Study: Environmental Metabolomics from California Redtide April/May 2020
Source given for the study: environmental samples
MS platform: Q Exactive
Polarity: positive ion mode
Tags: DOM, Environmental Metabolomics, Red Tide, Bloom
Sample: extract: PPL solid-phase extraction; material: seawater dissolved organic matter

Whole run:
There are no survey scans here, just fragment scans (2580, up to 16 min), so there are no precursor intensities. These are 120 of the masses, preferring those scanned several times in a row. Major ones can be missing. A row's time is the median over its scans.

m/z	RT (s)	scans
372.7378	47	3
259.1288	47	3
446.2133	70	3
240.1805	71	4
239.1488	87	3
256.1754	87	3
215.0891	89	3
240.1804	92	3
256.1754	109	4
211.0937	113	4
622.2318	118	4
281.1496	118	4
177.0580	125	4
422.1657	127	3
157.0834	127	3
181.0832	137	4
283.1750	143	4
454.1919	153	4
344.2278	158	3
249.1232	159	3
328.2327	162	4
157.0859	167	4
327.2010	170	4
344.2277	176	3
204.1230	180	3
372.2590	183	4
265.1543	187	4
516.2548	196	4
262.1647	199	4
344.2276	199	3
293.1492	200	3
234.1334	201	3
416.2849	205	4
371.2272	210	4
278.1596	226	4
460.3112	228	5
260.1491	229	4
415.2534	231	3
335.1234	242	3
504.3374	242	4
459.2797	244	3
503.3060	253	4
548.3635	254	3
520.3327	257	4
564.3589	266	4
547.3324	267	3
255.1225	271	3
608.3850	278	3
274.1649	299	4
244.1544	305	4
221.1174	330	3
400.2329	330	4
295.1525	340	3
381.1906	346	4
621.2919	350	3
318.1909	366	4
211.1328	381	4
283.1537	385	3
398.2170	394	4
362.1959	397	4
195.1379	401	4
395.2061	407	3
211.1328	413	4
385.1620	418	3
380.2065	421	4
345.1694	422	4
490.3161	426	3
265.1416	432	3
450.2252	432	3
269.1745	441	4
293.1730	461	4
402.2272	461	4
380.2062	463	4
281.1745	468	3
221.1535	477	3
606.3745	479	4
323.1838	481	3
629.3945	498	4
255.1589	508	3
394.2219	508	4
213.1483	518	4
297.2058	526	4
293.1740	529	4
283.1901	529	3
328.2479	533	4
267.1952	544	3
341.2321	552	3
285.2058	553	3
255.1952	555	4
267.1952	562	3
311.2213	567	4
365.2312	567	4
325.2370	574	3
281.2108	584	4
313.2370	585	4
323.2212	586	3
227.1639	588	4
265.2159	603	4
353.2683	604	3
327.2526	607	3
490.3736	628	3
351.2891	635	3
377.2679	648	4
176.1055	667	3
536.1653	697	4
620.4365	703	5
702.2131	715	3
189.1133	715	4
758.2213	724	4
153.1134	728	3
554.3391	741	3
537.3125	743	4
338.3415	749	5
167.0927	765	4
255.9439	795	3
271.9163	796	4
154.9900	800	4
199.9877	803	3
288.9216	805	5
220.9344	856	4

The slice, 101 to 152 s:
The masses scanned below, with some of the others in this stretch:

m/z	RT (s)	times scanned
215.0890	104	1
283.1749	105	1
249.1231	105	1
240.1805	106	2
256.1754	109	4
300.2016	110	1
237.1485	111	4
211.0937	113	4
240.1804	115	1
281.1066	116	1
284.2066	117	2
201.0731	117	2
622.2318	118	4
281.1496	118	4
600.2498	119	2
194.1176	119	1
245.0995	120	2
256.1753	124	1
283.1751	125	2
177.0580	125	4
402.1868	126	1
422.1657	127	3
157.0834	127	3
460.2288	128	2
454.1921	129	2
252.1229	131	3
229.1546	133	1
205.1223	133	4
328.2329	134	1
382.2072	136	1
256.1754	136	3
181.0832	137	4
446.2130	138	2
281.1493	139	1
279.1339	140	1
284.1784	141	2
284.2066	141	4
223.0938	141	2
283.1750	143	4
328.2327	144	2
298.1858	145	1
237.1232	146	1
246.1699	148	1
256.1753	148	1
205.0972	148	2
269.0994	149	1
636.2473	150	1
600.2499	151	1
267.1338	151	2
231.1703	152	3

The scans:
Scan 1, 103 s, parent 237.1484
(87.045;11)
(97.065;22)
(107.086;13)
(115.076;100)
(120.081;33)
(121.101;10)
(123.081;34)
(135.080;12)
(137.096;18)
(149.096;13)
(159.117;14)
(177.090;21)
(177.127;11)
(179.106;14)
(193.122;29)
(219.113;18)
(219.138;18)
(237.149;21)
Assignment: Precursor loses H2O to 219.138, C2H4O2 to 177.127. Low-mass fragments fit 159.117 C12H15+, 149.096 C10H13O+, 115.076 C6H11O2+, 107.086 C8H11+, 97.065 C6H9O+, 87.045 C4H7O2+. Formula: undetermined. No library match.

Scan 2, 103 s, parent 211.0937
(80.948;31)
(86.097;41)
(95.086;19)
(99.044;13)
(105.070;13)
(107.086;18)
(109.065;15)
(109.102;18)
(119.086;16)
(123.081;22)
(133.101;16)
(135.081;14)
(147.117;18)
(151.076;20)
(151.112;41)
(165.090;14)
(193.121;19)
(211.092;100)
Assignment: Low-mass fragments fit 109.102 C8H13+, 99.044 C5H7O2+, 95.086 C7H11+. Formula: undetermined. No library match.

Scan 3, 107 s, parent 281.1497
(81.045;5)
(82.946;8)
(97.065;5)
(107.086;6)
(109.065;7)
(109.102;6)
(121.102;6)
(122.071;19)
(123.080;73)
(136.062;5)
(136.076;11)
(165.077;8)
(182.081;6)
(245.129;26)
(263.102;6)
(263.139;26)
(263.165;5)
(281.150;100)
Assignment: Ion formula C14H21N2O4+; adduct and structure open.

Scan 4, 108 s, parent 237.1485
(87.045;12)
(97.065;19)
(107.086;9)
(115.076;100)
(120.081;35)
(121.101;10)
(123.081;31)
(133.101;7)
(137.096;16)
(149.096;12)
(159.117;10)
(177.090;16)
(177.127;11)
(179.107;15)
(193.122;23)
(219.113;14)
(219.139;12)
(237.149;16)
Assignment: Precursor loses H2O to 219.139, C2H4O2 to 177.127. Low-mass fragments fit 159.117 C12H15+, 149.096 C10H13O+, 115.076 C6H11O2+, 107.086 C8H11+, 97.065 C6H9O+, 87.045 C4H7O2+. Formula: undetermined. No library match.

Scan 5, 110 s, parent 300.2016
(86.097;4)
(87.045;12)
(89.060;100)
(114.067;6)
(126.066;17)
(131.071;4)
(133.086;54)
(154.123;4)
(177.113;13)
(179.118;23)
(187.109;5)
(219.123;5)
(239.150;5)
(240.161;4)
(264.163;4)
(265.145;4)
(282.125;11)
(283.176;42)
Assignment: [M+NH4]+ of C12H26O7, probably Hexaethylene glycol, OCCOCCOCCOCCOCCOCCO. Confidence 0.90.
Fragment ions: m/z 87.045 C4H7O2+ | m/z 89.060 C4H9O2+ (piece *CCOCCO) | m/z 154.123 C9H16NO+ | m/z 219.123 C10H19O5+ | m/z 239.150 C10H23O6+ (piece *OCCOCCOCCOCCOCCO) | m/z 283.176 C12H27O7+ (loss of NH3)
Possible structures for C12H26O7 [M+NH4]+ (probability): Hexaethylene glycol, OCCOCCOCCOCCOCCOCCO (0.90) | none of these (0.10)

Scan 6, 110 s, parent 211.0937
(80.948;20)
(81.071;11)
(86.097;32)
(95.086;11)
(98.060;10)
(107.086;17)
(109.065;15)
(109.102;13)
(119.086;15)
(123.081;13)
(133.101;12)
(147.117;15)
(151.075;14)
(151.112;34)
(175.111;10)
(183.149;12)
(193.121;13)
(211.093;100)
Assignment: Low-mass fragments fit 109.102 C8H13+, 95.086 C7H11+, 81.071 C6H9+. Formula: undetermined. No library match.

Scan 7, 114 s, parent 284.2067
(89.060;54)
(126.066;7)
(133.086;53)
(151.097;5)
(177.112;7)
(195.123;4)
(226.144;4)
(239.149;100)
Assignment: Tentatively 3,6,9,12,15-Pentaoxaheptadecan-1-ol, CCOCCOCCOCCOCCOCCO (C12H26O6, [M+NH4]+). Confidence 0.54.
Fragment ions: m/z 89.060 C4H9O2+ | m/z 151.097 C6H15O4+ (loss of C6H15NO2) | m/z 239.149 C10H23O6+ (loss of C2H7N)
Possible structures for C12H26O6 [M+NH4]+ (probability): 3,6,9,12,15-Pentaoxaheptadecan-1-ol, CCOCCOCCOCCOCCOCCO (0.54) | none of these (0.46)

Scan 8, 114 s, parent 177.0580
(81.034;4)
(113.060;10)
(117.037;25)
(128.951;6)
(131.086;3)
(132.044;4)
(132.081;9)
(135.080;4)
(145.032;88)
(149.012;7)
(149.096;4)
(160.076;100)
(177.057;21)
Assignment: Tentative composition C7H13O3S+. Confidence 0.65.
Fragment ions: m/z 113.060 C6H9O2+ (loss of CH4OS) | m/z 117.037 C5H9OS+ (loss of C2H4O2) | m/z 145.032 C6H9O2S+ (loss of CH4O) | m/z 177.057 C7H13O3S+ precursor

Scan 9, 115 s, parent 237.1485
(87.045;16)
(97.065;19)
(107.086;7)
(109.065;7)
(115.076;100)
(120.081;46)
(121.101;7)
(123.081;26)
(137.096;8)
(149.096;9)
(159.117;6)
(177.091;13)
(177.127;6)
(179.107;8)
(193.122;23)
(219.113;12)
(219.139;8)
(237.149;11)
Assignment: Low-mass fragments fit 149.096 C10H13O+, 115.076 C6H11O2+, 109.065 C7H9O+, 107.086 C8H11+, 97.065 C6H9O+, 87.045 C4H7O2+. Formula: undetermined. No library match.

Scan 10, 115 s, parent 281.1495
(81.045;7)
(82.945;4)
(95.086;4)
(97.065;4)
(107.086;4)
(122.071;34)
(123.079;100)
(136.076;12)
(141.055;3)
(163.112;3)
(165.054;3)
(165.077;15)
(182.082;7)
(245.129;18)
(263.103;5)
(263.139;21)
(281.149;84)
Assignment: Ion formula C14H21N2O4+; adduct and structure open. A better scan would help confirm this.

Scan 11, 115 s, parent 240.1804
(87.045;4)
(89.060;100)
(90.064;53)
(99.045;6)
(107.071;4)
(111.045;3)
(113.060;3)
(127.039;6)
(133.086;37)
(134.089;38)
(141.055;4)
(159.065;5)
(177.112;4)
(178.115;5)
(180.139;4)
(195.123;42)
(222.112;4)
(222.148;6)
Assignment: C10H26NO5+; most likely C10H22O5 as [M+NH4]+. No structure assigned. Confidence 0.80.
Fragment ions: m/z 87.045 C4H7O2+ | m/z 89.060 C4H9O2+ | m/z 99.045 C5H7O2+ | m/z 177.112 C8H17O4+ | m/z 195.123 C8H19O5+ (loss of C2H7N)

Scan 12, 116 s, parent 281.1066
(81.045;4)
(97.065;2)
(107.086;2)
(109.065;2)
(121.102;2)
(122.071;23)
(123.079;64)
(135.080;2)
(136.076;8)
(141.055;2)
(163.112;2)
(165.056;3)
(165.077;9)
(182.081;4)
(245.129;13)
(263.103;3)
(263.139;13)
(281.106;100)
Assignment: Tentative composition C12H17N4O2S+. Confidence 0.72.
Fragment ions: m/z 81.045 C4H5N2+ | m/z 122.071 C6H8N3+ (loss of C6H9NO2S) | m/z 136.076 C8H10NO+ (loss of C4H7N3OS) | m/z 165.077 C7H9N4O+ (loss of C5H8OS) | m/z 281.106 C12H17N4O2S+ precursor
Possible structures (probability): Cc1ncc(Cn2c(C)c(CCO)sc2=O)c(N)n1 as [M+H]+ (0.37) | Cc1ncc(C[n+]2csc(C(O)CO)c2C)c(N)n1 as [M]+ (0.09) | none of these (0.54)

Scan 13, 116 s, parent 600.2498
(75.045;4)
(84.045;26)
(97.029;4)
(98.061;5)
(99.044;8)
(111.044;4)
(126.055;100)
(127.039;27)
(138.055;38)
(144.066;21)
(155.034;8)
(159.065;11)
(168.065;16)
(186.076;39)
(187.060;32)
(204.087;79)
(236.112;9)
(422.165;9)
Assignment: C24H42NO16+; most likely C24H41NO16 as [M+H]+. No structure assigned. Confidence 0.99. Likely class: Organooxygen compounds.
Fragment ions: m/z 75.045 C3H7O2+ | m/z 84.045 C4H6NO+ | m/z 98.061 C5H8NO+ | m/z 99.044 C5H7O2+ | m/z 111.044 C6H7O2+ | m/z 126.055 C6H8NO2+ | m/z 127.039 C6H7O3+ | m/z 138.055 C7H8NO2+ | m/z 144.066 C6H10NO3+ | m/z 155.034 C7H7O4+ | m/z 159.065 C7H11O4+ | m/z 168.065 C8H10NO3+ | m/z 186.076 C8H12NO4+ | m/z 187.060 C8H11O5+ | m/z 204.087 C8H14NO5+

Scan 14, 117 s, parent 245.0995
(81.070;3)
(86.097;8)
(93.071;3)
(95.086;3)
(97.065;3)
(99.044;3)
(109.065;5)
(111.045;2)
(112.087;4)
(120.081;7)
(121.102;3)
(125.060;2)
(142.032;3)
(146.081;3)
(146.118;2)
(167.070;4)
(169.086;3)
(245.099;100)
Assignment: Low-mass fragments fit 120.081 C8H10N+, 112.087 C5H10N3+, 109.065 C7H9O+, 95.086 C7H11+, 93.071 C7H9+, 86.097 C5H12N+, 81.070 C6H9+. Commonly read as 120.081 (phenylalanine immonium), 86.097 (leucine or isoleucine immonium), though other structures fit. Formula: undetermined. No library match.

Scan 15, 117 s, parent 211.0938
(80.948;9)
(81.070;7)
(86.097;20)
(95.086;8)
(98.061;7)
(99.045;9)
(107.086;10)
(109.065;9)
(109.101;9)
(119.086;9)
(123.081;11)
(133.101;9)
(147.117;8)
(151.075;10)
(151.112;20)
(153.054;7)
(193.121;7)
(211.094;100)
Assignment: Low-mass fragments fit 109.101 C8H13+, 99.045 C5H7O2+, 95.086 C7H11+, 81.070 C6H9+. Formula: undetermined. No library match.

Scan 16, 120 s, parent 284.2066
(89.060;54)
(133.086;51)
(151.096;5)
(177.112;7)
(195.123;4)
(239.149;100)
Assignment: Tentatively 3,6,9,12,15-Pentaoxaheptadecan-1-ol, CCOCCOCCOCCOCCOCCO (C12H26O6, [M+NH4]+). Confidence 0.54. Likely class: Organooxygen compounds.
Fragment ions: m/z 89.060 C4H9O2+ | m/z 151.096 C6H15O4+ (loss of C6H15NO2) | m/z 239.149 C10H23O6+ (loss of C2H7N)
Possible structures for C12H26O6 [M+NH4]+ (probability): 3,6,9,12,15-Pentaoxaheptadecan-1-ol, CCOCCOCCOCCOCCOCCO (0.54) | none of these (0.46)

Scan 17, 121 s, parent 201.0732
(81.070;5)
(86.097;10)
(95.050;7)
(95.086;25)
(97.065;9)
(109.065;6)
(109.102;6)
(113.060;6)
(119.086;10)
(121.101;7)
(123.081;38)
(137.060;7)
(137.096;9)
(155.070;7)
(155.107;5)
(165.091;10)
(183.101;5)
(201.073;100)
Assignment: Formula: undetermined. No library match.

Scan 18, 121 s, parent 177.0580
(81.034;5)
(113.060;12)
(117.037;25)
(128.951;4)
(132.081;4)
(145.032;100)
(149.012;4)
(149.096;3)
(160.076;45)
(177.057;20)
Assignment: Tentative composition C7H13O3S+. Confidence 0.65.
Fragment ions: m/z 81.034 C5H5O+ | m/z 113.060 C6H9O2+ (loss of CH4OS) | m/z 117.037 C5H9OS+ (loss of C2H4O2) | m/z 145.032 C6H9O2S+ (loss of CH4O) | m/z 177.057 C7H13O3S+ precursor

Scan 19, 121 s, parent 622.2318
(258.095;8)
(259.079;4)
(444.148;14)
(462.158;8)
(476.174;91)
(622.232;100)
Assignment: Appears at about the same time as scan 13, and the two masses fit one molecule, C24H41NO16, as [M+H]+ there and [M+Na]+ here. That would make the ion C24H41NNaO16+.
Fragment ions: m/z 258.095 C9H17NNaO6+ | m/z 259.079 C9H16NaO7+ | m/z 444.148 C17H27NNaO11+ (loss of C7H14O5) | m/z 462.158 C17H29NNaO12+ (loss of C7H12O4) | m/z 476.174 C18H31NNaO12+ (loss of C6H10O4) | m/z 622.232 C24H41NNaO16+ precursor

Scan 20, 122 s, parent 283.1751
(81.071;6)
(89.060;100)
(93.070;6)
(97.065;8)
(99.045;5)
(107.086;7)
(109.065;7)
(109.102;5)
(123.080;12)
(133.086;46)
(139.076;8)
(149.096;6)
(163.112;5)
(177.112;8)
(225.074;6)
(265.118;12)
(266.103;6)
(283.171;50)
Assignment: [M+H]+ of C12H26O7, probably Hexaethylene glycol, OCCOCCOCCOCCOCCOCCO. Confidence 0.79.
Fragment ions: m/z 81.071 C6H9+ | m/z 89.060 C4H9O2+ (piece *CCOCCO) | m/z 93.070 C7H9+ | m/z 97.065 C6H9O+ | m/z 99.045 C5H7O2+ | m/z 107.086 C8H11+ | m/z 109.065 C7H9O+ | m/z 109.102 C8H13+ | m/z 139.076 C8H11O2+ | m/z 149.096 C10H13O+ | m/z 163.112 C11H15O+ | m/z 177.112 C8H17O4+ (piece *CCOCCOCCOCCO)
Possible structures for C12H26O7 [M+H]+ (probability): Hexaethylene glycol, OCCOCCOCCOCCOCCOCCO (0.79) | none of these (0.21)

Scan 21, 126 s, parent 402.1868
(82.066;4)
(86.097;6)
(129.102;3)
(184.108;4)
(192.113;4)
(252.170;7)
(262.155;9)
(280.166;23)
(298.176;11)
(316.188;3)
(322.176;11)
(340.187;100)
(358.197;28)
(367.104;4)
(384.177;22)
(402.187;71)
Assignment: Tentative composition C17H28N3O8+. Confidence 0.59.
Fragment ions: m/z 86.097 C5H12N+ | m/z 262.155 C14H20N3O2+ (loss of C3H8O6) | m/z 280.166 C14H22N3O3+ (loss of C3H6O5) | m/z 298.176 C14H24N3O4+ (loss of C3H4O4) | m/z 322.176 C16H24N3O4+ (loss of CH4O4) | m/z 340.187 C16H26N3O5+ (loss of CH2O3) | m/z 358.197 C16H28N3O6+ (loss of CO2) | m/z 384.177 C17H26N3O7+ (loss of H2O) | m/z 402.187 C17H28N3O8+ precursor

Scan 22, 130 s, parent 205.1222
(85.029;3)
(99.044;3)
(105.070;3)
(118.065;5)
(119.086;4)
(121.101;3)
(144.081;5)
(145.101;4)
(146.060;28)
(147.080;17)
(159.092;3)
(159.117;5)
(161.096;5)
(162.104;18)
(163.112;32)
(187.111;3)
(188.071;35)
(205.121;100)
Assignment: Precursor loses C2H2O to 163.112, CH2O2 to 159.117. Low-mass fragments fit 163.112 C11H15O+, 159.117 C12H15+, 159.092 C10H11N2+, 147.080 C10H11O+, 146.060 C9H8NO+, 144.081 C10H10N+, 119.086 C9H11+, 105.070 C8H9+, 99.044 C5H7O2+, 85.029 C4H5O2+. Formula: undetermined. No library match.

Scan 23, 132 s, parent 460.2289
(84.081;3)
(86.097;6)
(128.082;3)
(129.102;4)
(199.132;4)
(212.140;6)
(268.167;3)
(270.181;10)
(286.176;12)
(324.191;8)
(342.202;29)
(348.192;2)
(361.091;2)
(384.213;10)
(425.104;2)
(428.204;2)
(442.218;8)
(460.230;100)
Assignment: Low-mass fragments fit 129.102 C6H13N2O+, 128.082 C5H10N3O+, 86.097 C5H12N+, 84.081 C5H10N+. Commonly read as 86.097 (leucine or isoleucine immonium), though other structures fit. Formula: undetermined. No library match.

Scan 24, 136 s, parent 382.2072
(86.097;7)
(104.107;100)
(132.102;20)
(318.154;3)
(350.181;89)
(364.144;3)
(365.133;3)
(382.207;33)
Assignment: Precursor loses CH4O to 350.181. Low-mass fragments fit 132.102 C6H14NO2+, 104.107 C5H14NO+, 86.097 C5H12N+. Commonly read as 104.107 (choline), though other structures fit. Ranked ion formulas (unconfirmed): C16H32NO9+ 0.72. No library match.

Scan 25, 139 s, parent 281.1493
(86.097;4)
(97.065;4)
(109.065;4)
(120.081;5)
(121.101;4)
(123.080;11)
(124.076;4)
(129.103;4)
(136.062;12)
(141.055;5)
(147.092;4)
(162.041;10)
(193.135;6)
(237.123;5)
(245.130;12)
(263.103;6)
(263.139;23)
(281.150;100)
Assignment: Tentative composition C14H21N2O4+. Confidence 0.55.
Fragment ions: m/z 86.097 C5H12N+ (loss of C9H9NO4) | m/z 97.065 C6H9O+ (loss of C8H12N2O3) | m/z 109.065 C7H9O+ (loss of C7H12N2O3) | m/z 120.081 C8H10N+ (loss of C6H11NO4) | m/z 124.076 C7H10NO+ (loss of C7H11NO3) | m/z 129.103 C6H13N2O+ (loss of C8H8O3) | m/z 141.055 C7H9O3+ (loss of C7H12N2O) | m/z 147.092 C9H11N2+ (loss of C5H10O4) | m/z 237.123 C12H17N2O3+ (loss of C2H4O) | m/z 245.130 C14H17N2O2+ (loss of 2 H2O) | m/z 263.139 C14H19N2O3+ (loss of H2O) | m/z 281.150 C14H21N2O4+ precursor

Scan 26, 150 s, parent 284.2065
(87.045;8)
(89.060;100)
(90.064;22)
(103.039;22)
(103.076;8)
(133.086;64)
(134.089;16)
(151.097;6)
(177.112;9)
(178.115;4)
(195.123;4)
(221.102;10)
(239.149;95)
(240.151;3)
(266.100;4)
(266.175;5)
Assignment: Tentatively 3,6,9,12,15-Pentaoxaheptadecan-1-ol, CCOCCOCCOCCOCCOCCO (C12H26O6, [M+NH4]+). Confidence 0.53. Likely class: Organooxygen compounds.
Fragment ions: m/z 87.045 C4H7O2+ | m/z 89.060 C4H9O2+ | m/z 103.039 C4H7O3+ | m/z 103.076 C5H11O2+ | m/z 151.097 C6H15O4+ (loss of C6H15NO2) | m/z 239.149 C10H23O6+ (loss of C2H7N)
Possible structures for C12H26O6 [M+NH4]+ (probability): 3,6,9,12,15-Pentaoxaheptadecan-1-ol, CCOCCOCCOCCOCCOCCO (0.53) | none of these (0.47)

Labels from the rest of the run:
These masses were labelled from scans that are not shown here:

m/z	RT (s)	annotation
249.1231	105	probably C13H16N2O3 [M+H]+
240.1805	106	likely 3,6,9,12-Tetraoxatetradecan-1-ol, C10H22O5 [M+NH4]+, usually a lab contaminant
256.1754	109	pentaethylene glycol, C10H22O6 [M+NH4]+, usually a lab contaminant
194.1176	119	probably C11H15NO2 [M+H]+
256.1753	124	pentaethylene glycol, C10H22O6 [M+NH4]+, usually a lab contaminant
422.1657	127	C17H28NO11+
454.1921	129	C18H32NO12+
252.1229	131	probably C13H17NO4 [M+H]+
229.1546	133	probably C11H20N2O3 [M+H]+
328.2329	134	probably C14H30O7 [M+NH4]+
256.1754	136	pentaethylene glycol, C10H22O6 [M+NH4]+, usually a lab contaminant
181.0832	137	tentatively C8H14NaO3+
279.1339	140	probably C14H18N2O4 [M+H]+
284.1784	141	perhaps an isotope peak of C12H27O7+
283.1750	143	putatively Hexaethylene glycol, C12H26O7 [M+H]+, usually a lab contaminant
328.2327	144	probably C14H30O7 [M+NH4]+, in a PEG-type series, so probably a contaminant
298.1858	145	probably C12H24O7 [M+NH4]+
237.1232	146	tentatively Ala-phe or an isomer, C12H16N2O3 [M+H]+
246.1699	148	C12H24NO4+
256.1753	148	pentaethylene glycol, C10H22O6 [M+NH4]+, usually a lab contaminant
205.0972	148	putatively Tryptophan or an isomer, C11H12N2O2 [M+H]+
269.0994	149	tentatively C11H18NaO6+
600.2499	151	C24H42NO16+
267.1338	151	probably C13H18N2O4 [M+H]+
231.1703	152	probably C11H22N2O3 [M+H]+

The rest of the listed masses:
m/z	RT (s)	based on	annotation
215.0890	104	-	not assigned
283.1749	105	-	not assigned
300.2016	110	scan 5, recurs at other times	likely Hexaethylene glycol, C12H26O7 [M+NH4]+, usually a lab contaminant (perhaps background, or a peak's tail)
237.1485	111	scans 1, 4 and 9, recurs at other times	not assigned (perhaps background, or a peak's tail)
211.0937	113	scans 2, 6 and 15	not assigned
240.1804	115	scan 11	probably C10H22O5 [M+NH4]+
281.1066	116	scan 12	tentatively C12H17N4O2S+
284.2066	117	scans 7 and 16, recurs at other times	tentatively 3,6,9,12,15-Pentaoxaheptadecan-1-ol, C12H26O6 [M+NH4]+, usually a lab contaminant (perhaps background, or a peak's tail)
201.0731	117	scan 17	not assigned
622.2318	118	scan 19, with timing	probably [M+Na]+ of the molecule that gives 600.2498 (C24H41NO16)
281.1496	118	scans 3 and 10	probably C14H21N2O4+
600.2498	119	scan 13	probably C24H41NO16 [M+H]+
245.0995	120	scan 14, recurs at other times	not assigned (perhaps background, or a peak's tail)
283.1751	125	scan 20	likely Hexaethylene glycol, C12H26O7 [M+H]+, usually a lab contaminant
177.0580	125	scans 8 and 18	tentatively C7H13O3S+
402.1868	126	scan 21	tentatively C17H28N3O8+
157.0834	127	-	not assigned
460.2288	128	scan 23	not assigned
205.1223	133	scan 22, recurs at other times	not assigned (perhaps background, or a peak's tail)
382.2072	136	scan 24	not assigned
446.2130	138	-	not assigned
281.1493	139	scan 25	tentatively C14H21N2O4+
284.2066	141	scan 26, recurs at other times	tentatively 3,6,9,12,15-Pentaoxaheptadecan-1-ol, C12H26O6 [M+NH4]+, usually a lab contaminant (perhaps background, or a peak's tail)
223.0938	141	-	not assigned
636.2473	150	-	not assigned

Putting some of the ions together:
- At 119 s, 2 masses probably come from one molecule, C24H41NO16: 600.2498 [M+H]+ and 622.2318 [M+Na]+.